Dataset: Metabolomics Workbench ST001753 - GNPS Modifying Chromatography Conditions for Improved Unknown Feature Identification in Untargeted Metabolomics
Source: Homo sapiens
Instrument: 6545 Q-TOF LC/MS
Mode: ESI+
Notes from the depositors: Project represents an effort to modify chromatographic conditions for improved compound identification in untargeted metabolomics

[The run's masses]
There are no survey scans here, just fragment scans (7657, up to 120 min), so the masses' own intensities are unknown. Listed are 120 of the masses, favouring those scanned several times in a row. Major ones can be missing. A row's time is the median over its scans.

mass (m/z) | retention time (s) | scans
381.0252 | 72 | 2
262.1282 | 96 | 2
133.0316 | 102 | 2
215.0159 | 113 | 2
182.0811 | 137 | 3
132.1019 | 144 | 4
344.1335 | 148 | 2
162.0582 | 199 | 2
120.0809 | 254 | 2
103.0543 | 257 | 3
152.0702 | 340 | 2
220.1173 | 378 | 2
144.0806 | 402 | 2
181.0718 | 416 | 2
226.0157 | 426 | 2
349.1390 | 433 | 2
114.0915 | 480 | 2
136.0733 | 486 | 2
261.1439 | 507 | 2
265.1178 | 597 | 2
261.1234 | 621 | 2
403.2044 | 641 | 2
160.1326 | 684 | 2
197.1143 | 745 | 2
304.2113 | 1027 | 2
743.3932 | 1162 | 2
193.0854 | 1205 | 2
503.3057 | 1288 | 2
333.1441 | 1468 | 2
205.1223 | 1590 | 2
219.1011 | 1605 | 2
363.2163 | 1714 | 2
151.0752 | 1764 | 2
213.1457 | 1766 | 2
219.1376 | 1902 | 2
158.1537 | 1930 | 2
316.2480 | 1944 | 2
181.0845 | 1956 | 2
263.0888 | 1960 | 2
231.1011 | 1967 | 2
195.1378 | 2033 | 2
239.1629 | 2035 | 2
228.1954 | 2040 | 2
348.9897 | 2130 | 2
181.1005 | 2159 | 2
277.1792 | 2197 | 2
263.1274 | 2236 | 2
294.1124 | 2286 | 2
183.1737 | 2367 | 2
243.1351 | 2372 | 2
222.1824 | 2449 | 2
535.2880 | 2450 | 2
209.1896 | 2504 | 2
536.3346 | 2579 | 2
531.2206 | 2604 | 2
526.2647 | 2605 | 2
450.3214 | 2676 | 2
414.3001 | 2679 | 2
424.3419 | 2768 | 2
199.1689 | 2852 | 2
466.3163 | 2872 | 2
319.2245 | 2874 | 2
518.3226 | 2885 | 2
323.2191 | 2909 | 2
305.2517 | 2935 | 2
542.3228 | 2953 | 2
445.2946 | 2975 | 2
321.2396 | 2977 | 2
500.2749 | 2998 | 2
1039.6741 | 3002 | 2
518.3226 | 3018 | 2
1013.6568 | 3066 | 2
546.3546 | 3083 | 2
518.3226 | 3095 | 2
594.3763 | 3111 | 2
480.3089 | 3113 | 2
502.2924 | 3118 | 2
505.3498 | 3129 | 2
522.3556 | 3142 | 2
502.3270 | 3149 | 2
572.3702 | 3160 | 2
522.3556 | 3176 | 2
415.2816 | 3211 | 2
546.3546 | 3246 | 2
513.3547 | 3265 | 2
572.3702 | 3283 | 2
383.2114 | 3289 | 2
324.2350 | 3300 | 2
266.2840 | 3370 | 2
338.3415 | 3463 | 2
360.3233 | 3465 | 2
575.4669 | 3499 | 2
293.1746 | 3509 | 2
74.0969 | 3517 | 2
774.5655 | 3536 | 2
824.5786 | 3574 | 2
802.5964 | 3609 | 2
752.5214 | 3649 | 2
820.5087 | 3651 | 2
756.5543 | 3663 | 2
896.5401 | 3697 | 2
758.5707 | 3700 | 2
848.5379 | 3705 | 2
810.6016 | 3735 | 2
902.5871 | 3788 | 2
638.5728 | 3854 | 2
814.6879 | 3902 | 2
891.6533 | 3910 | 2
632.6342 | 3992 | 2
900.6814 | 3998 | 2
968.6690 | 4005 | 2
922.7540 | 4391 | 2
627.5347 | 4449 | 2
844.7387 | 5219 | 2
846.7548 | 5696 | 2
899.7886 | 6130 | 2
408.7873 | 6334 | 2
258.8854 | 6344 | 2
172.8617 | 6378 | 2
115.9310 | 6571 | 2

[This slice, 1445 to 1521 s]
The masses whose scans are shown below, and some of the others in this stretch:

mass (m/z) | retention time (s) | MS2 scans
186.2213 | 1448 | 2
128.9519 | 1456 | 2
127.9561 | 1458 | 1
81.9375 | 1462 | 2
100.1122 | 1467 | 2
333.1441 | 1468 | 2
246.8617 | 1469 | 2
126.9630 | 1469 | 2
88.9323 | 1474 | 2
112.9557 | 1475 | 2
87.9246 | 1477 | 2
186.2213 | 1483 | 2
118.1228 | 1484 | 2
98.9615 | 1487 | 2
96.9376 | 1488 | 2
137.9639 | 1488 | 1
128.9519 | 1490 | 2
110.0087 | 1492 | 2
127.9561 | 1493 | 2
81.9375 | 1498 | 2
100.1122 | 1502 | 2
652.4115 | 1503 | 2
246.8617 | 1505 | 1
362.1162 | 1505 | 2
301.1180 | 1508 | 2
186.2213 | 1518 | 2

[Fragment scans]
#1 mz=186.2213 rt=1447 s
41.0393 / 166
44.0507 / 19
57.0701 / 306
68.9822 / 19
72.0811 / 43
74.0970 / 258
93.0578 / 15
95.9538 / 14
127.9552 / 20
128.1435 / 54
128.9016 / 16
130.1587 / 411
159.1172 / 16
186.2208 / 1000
Composition C12H28N+; not identified further. Estimated probability 1.00. Class: Organonitrogen compounds.
Annotated peaks: m/z 186.2208 C12H28N+ (precursor); m/z 130.1587 C8H20N+; m/z 128.1435 C8H18N+; m/z 74.0970 C4H12N+; m/z 72.0811 C4H10N+; m/z 57.0701 C4H9+; m/z 41.0393 C3H5+

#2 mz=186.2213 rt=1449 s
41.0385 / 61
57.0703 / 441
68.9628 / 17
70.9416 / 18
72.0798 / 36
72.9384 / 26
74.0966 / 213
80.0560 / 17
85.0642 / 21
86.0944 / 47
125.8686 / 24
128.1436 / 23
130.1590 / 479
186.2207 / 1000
Composition C12H28N+; not identified further. Estimated probability 1.00. Class: Organonitrogen compounds.
Annotated peaks: m/z 186.2207 C12H28N+ (precursor); m/z 130.1590 C8H20N+; m/z 128.1436 C8H18N+; m/z 74.0966 C4H12N+; m/z 72.0798 C4H10N+; m/z 57.0703 C4H9+; m/z 41.0385 C3H5+

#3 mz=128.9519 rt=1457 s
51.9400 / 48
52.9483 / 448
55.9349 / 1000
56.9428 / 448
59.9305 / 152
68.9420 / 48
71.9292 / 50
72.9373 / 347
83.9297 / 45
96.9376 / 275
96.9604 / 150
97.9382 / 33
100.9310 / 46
Likely inorganic or metal-containing ion. Estimated probability 0.80.

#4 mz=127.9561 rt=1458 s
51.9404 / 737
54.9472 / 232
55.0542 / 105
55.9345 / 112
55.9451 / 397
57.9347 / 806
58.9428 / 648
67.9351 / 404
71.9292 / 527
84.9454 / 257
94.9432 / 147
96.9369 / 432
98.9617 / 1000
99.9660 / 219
Likely inorganic or metal-containing ion. Estimated probability 0.80.

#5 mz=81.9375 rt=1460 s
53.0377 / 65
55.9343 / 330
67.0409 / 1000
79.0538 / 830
No formula scored well. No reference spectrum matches.

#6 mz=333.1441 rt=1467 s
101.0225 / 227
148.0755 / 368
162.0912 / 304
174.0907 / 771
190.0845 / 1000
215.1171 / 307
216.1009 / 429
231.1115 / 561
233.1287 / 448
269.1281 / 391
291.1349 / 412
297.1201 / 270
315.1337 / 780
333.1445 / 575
Ion formula probably C17H21N2O5+. Estimated probability 0.88.
Annotated peaks: m/z 333.1445 C17H21N2O5+ (precursor); m/z 315.1337 C17H19N2O4+; m/z 291.1349 C15H19N2O4+; m/z 269.1281 C16H17N2O2+; m/z 233.1287 C13H17N2O2+; m/z 231.1115 C13H15N2O2+; m/z 216.1009 C13H14NO2+; m/z 215.1171 C13H15N2O+; m/z 174.0907 C11H12NO+; m/z 162.0912 C10H12NO+; m/z 148.0755 C9H10NO+; m/z 101.0225 C4H5O3+

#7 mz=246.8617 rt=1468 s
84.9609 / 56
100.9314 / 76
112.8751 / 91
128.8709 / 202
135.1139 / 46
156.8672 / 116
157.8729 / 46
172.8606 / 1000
Likely inorganic or metal-containing ion. Estimated probability 0.80.

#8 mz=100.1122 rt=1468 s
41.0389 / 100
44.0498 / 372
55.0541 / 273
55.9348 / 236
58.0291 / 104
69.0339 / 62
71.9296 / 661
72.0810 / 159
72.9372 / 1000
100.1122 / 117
C6H14N+; most likely C6H13N as [M+H]+. No structure assigned. Some main peaks are unassigned, so the spectrum may be mixed.

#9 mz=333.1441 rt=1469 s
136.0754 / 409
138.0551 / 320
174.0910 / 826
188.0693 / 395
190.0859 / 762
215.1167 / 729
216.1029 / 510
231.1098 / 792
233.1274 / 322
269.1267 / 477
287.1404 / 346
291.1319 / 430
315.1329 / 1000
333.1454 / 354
Ion formula probably C17H21N2O5+. Estimated probability 0.88.
Annotated peaks: m/z 333.1454 C17H21N2O5+ (precursor); m/z 315.1329 C17H19N2O4+; m/z 291.1319 C15H19N2O4+; m/z 269.1267 C16H17N2O2+; m/z 233.1274 C13H17N2O2+; m/z 215.1167 C13H15N2O+; m/z 190.0859 C11H12NO2+; m/z 188.0693 C11H10NO2+; m/z 174.0910 C11H12NO+; m/z 138.0551 C7H8NO2+; m/z 136.0754 C8H10NO+

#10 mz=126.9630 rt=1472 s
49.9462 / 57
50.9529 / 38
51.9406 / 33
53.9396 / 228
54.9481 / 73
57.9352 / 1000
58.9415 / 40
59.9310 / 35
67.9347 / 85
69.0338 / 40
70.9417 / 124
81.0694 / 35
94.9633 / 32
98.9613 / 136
Likely inorganic or metal-containing ion. Estimated probability 0.80.

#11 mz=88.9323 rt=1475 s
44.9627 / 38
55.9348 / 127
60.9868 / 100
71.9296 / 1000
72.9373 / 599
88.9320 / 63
Likely inorganic or metal-containing ion. Estimated probability 0.80.

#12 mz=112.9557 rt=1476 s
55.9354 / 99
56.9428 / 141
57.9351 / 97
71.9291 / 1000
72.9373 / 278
Likely inorganic or metal-containing ion. Estimated probability 0.80.

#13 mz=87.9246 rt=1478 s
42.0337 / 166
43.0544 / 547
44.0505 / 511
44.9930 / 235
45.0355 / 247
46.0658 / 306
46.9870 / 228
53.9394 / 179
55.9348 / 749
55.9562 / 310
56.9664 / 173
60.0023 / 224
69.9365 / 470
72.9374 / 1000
No formula scored well. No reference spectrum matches.

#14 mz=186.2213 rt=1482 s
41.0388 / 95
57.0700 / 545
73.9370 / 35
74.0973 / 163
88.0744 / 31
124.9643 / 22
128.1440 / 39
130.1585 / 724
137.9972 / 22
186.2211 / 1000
Ion formula probably C12H28N+. The call may need more than this one scan. Estimated probability 0.84.
Annotated peaks: m/z 186.2211 C12H28N+ (precursor); m/z 130.1585 C8H20N+; m/z 128.1440 C8H18N+; m/z 57.0700 C4H9+; m/z 41.0388 C3H5+

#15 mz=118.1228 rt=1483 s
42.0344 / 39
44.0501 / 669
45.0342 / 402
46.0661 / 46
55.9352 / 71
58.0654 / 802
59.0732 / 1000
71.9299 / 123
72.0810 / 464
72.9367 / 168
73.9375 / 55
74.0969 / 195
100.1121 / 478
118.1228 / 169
Likely N,N-Diethylethanolamine, CCN(CC)CCO (C6H15NO, [M+H]+). Estimated probability 0.79. Class: Organonitrogen compounds.
Annotated peaks: m/z 118.1228 C6H16NO+ (precursor); m/z 100.1121 C6H14N+; m/z 74.0969 C4H12N+; m/z 72.0810 C4H10N+; m/z 58.0654 C3H8N+; m/z 45.0342 C2H5O+; m/z 44.0501 C2H6N+
Possible structures for C6H15NO [M+H]+ (probability): 0.79 N,N-Diethylethanolamine, CCN(CC)CCO; 0.21 something else

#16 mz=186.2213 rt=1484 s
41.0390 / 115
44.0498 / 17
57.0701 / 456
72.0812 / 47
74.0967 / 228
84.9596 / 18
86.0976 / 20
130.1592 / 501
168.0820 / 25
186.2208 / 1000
Composition C12H28N+; not identified further. Estimated probability 1.00. Class: Organonitrogen compounds.
Annotated peaks: m/z 186.2208 C12H28N+ (precursor); m/z 130.1592 C8H20N+; m/z 74.0967 C4H12N+; m/z 72.0812 C4H10N+; m/z 57.0701 C4H9+; m/z 41.0390 C3H5+

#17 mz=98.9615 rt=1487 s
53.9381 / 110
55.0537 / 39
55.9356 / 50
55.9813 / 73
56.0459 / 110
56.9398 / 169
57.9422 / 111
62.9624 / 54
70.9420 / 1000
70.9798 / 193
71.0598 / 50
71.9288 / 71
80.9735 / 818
Likely inorganic or metal-containing ion. Estimated probability 0.80.

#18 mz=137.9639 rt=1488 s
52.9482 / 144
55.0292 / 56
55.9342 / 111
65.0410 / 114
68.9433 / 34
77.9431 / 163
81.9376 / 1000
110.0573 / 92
Likely inorganic or metal-containing ion. Estimated probability 0.80.

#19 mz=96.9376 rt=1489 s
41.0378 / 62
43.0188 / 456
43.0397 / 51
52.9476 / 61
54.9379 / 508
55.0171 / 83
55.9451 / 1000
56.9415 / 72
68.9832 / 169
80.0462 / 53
Likely inorganic or metal-containing ion. Estimated probability 0.80.

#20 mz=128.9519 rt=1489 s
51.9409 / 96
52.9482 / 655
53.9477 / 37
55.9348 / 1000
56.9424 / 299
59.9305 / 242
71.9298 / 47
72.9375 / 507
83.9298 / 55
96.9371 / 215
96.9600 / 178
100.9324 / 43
Likely inorganic or metal-containing ion. Estimated probability 0.80.

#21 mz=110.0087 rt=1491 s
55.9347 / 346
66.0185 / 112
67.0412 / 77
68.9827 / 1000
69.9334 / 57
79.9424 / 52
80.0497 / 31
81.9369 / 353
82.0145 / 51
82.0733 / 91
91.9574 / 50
Likely inorganic or metal-containing ion. Estimated probability 0.80.

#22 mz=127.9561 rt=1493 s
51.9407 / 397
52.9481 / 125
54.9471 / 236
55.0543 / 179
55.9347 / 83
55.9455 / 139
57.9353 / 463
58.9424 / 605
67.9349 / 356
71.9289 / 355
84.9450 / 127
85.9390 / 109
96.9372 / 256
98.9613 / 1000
Likely inorganic or metal-containing ion. Estimated probability 0.80.

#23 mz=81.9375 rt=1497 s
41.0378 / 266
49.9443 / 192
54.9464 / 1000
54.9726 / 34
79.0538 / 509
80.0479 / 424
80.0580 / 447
No formula scored well. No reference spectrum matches.

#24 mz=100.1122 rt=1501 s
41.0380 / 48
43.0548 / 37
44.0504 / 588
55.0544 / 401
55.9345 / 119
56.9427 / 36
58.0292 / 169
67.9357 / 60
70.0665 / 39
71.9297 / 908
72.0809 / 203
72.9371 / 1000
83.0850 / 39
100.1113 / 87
C6H14N+; most likely C6H13N as [M+H]+. No structure assigned. Some main peaks are unassigned, so the spectrum may be mixed.

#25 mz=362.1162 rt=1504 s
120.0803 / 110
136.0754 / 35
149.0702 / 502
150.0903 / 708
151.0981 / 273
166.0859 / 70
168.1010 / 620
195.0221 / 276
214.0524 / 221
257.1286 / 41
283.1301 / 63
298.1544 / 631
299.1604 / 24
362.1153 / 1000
[M+H]+ of C17H19N3O4S. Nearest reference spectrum Omeprazole sulfone, COc1ccc2[nH]c(S(=O)(=O)Cc3ncc(C)c(OC)c3C)nc2c1; the fit is partial, so an isomer is as likely. Class: Organoheterocyclic compounds / Benzimidazoles.
Annotated peaks: m/z 362.1153 C17H20N3O4S+ (precursor); m/z 298.1544 C17H20N3O2+; m/z 214.0524 C9H12NO3S+; m/z 168.1010 C9H14NO2+; m/z 166.0859 C9H12NO2+; m/z 151.0981 C9H13NO+•; m/z 150.0903 C9H12NO+; m/z 149.0702 C8H9N2O+; m/z 136.0754 C8H10NO+; m/z 120.0803 C8H10N+

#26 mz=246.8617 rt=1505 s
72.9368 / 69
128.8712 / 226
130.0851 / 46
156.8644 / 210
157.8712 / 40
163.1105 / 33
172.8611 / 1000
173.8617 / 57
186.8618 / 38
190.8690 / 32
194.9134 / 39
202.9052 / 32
Likely inorganic or metal-containing ion. Estimated probability 0.80.

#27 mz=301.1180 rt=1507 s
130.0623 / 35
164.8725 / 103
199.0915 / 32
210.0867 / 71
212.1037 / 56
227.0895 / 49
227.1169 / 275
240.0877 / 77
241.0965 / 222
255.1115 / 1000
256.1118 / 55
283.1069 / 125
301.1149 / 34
C16H17N2O4+; most likely C16H16N2O4 as [M+H]+. No structure assigned. Estimated probability 0.82.
Annotated peaks: m/z 301.1149 C16H17N2O4+ (precursor); m/z 283.1069 C16H15N2O3+; m/z 255.1115 C15H15N2O2+; m/z 241.0965 C14H13N2O2+; m/z 227.1169 C14H15N2O+
Possible structures for C16H16N2O4 [M+H]+ (probability): 0.05 C=CC1=C(C)C(=CC2=C(C)C(=CCC(=O)O)C(=O)N2)NC1=O (in silico); 0.05 C=CC1=C(C)C(=O)NC1=CC1=C(C)C(=CCC(=O)O)C(=O)N1 (in silico); 0.90 something else

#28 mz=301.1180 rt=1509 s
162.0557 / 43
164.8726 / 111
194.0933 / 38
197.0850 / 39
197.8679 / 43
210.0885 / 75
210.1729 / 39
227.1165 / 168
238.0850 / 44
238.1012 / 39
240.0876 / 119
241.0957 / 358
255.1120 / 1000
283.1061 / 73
C16H17N2O4+; most likely C16H16N2O4 as [M+H]+. No structure assigned. Estimated probability 0.81.
Annotated peaks: m/z 283.1061 C16H15N2O3+; m/z 255.1120 C15H15N2O2+; m/z 241.0957 C14H13N2O2+; m/z 240.0876 C14H12N2O2+•; m/z 238.0850 C15H12NO2+; m/z 227.1165 C14H15N2O+
Possible structures for C16H16N2O4 [M+H]+ (probability): 0.05 C=CC1=C(C)C(=CC2=C(C)C(=CCC(=O)O)C(=O)N2)NC1=O (in silico); 0.05 C=CC1=C(C)C(=O)NC1=CC1=C(C)C(=CCC(=O)O)C(=O)N1 (in silico); 0.90 something else

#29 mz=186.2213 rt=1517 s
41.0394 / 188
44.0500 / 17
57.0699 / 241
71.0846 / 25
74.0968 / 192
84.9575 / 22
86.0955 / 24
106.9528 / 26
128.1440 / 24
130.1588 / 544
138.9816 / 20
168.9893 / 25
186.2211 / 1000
Composition C12H28N+; not identified further. Estimated probability 1.00. Class: Organonitrogen compounds.
Annotated peaks: m/z 186.2211 C12H28N+ (precursor); m/z 130.1588 C8H20N+; m/z 128.1440 C8H18N+; m/z 86.0955 C5H12N+; m/z 74.0968 C4H12N+; m/z 71.0846 C5H11+; m/z 57.0699 C4H9+; m/z 41.0394 C3H5+

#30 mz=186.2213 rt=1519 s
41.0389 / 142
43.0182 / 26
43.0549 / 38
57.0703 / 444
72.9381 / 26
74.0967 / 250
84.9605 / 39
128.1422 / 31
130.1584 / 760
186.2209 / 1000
Composition C12H28N+; not identified further. Estimated probability 1.00. Class: Organonitrogen compounds.
Annotated peaks: m/z 186.2209 C12H28N+ (precursor); m/z 130.1584 C8H20N+; m/z 128.1422 C8H18N+; m/z 74.0967 C4H12N+; m/z 57.0703 C4H9+; m/z 43.0549 C3H7+; m/z 41.0389 C3H5+

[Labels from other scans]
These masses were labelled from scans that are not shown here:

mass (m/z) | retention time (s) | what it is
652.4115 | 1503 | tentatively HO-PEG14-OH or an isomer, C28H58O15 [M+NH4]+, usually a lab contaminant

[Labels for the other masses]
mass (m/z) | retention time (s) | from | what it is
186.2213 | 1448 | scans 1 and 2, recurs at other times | C12H28N+ (perhaps background, or a peak's tail)
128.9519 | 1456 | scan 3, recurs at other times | probably an inorganic or metal-containing ion (perhaps background, or a peak's tail)
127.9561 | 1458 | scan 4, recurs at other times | probably an inorganic or metal-containing ion (perhaps background, or a peak's tail)
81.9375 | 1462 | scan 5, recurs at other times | not assigned (perhaps background, or a peak's tail)
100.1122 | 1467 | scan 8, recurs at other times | probably C6H13N [M+H]+ (the spectrum may be mixed) (perhaps background, or a peak's tail)
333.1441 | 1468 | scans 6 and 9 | tentatively C17H21N2O5+
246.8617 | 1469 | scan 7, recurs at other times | probably an inorganic or metal-containing ion (perhaps background, or a peak's tail)
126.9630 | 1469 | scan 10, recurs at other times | probably an inorganic or metal-containing ion (perhaps background, or a peak's tail)
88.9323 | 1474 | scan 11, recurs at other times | probably an inorganic or metal-containing ion (perhaps background, or a peak's tail)
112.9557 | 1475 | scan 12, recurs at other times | probably an inorganic or metal-containing ion (perhaps background, or a peak's tail)
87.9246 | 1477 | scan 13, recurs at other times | not assigned (perhaps background, or a peak's tail)
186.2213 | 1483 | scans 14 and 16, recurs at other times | tentatively C12H28N+ (perhaps background, or a peak's tail)
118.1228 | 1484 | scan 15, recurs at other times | likely N,N-Diethylethanolamine, C6H15NO [M+H]+, usually a lab contaminant (perhaps background, or a peak's tail)
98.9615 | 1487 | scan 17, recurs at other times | probably an inorganic or metal-containing ion (perhaps background, or a peak's tail)
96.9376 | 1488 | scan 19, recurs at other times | probably an inorganic or metal-containing ion (perhaps background, or a peak's tail)
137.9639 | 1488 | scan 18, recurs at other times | probably an inorganic or metal-containing ion (perhaps background, or a peak's tail)
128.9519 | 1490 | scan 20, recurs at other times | probably an inorganic or metal-containing ion (perhaps background, or a peak's tail)
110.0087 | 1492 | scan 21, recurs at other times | probably an inorganic or metal-containing ion (perhaps background, or a peak's tail)
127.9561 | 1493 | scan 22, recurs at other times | probably an inorganic or metal-containing ion (perhaps background, or a peak's tail)
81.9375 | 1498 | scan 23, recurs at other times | not assigned (perhaps background, or a peak's tail)
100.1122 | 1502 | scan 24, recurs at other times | probably C6H13N [M+H]+ (the spectrum may be mixed) (perhaps background, or a peak's tail)
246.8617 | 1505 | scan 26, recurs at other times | probably an inorganic or metal-containing ion (perhaps background, or a peak's tail)
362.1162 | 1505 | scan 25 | tentatively Omeprazole sulfone or an isomer, C17H19N3O4S [M+H]+
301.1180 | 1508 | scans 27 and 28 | probably C16H16N2O4 [M+H]+
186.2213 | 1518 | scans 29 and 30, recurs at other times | C12H28N+ (perhaps background, or a peak's tail)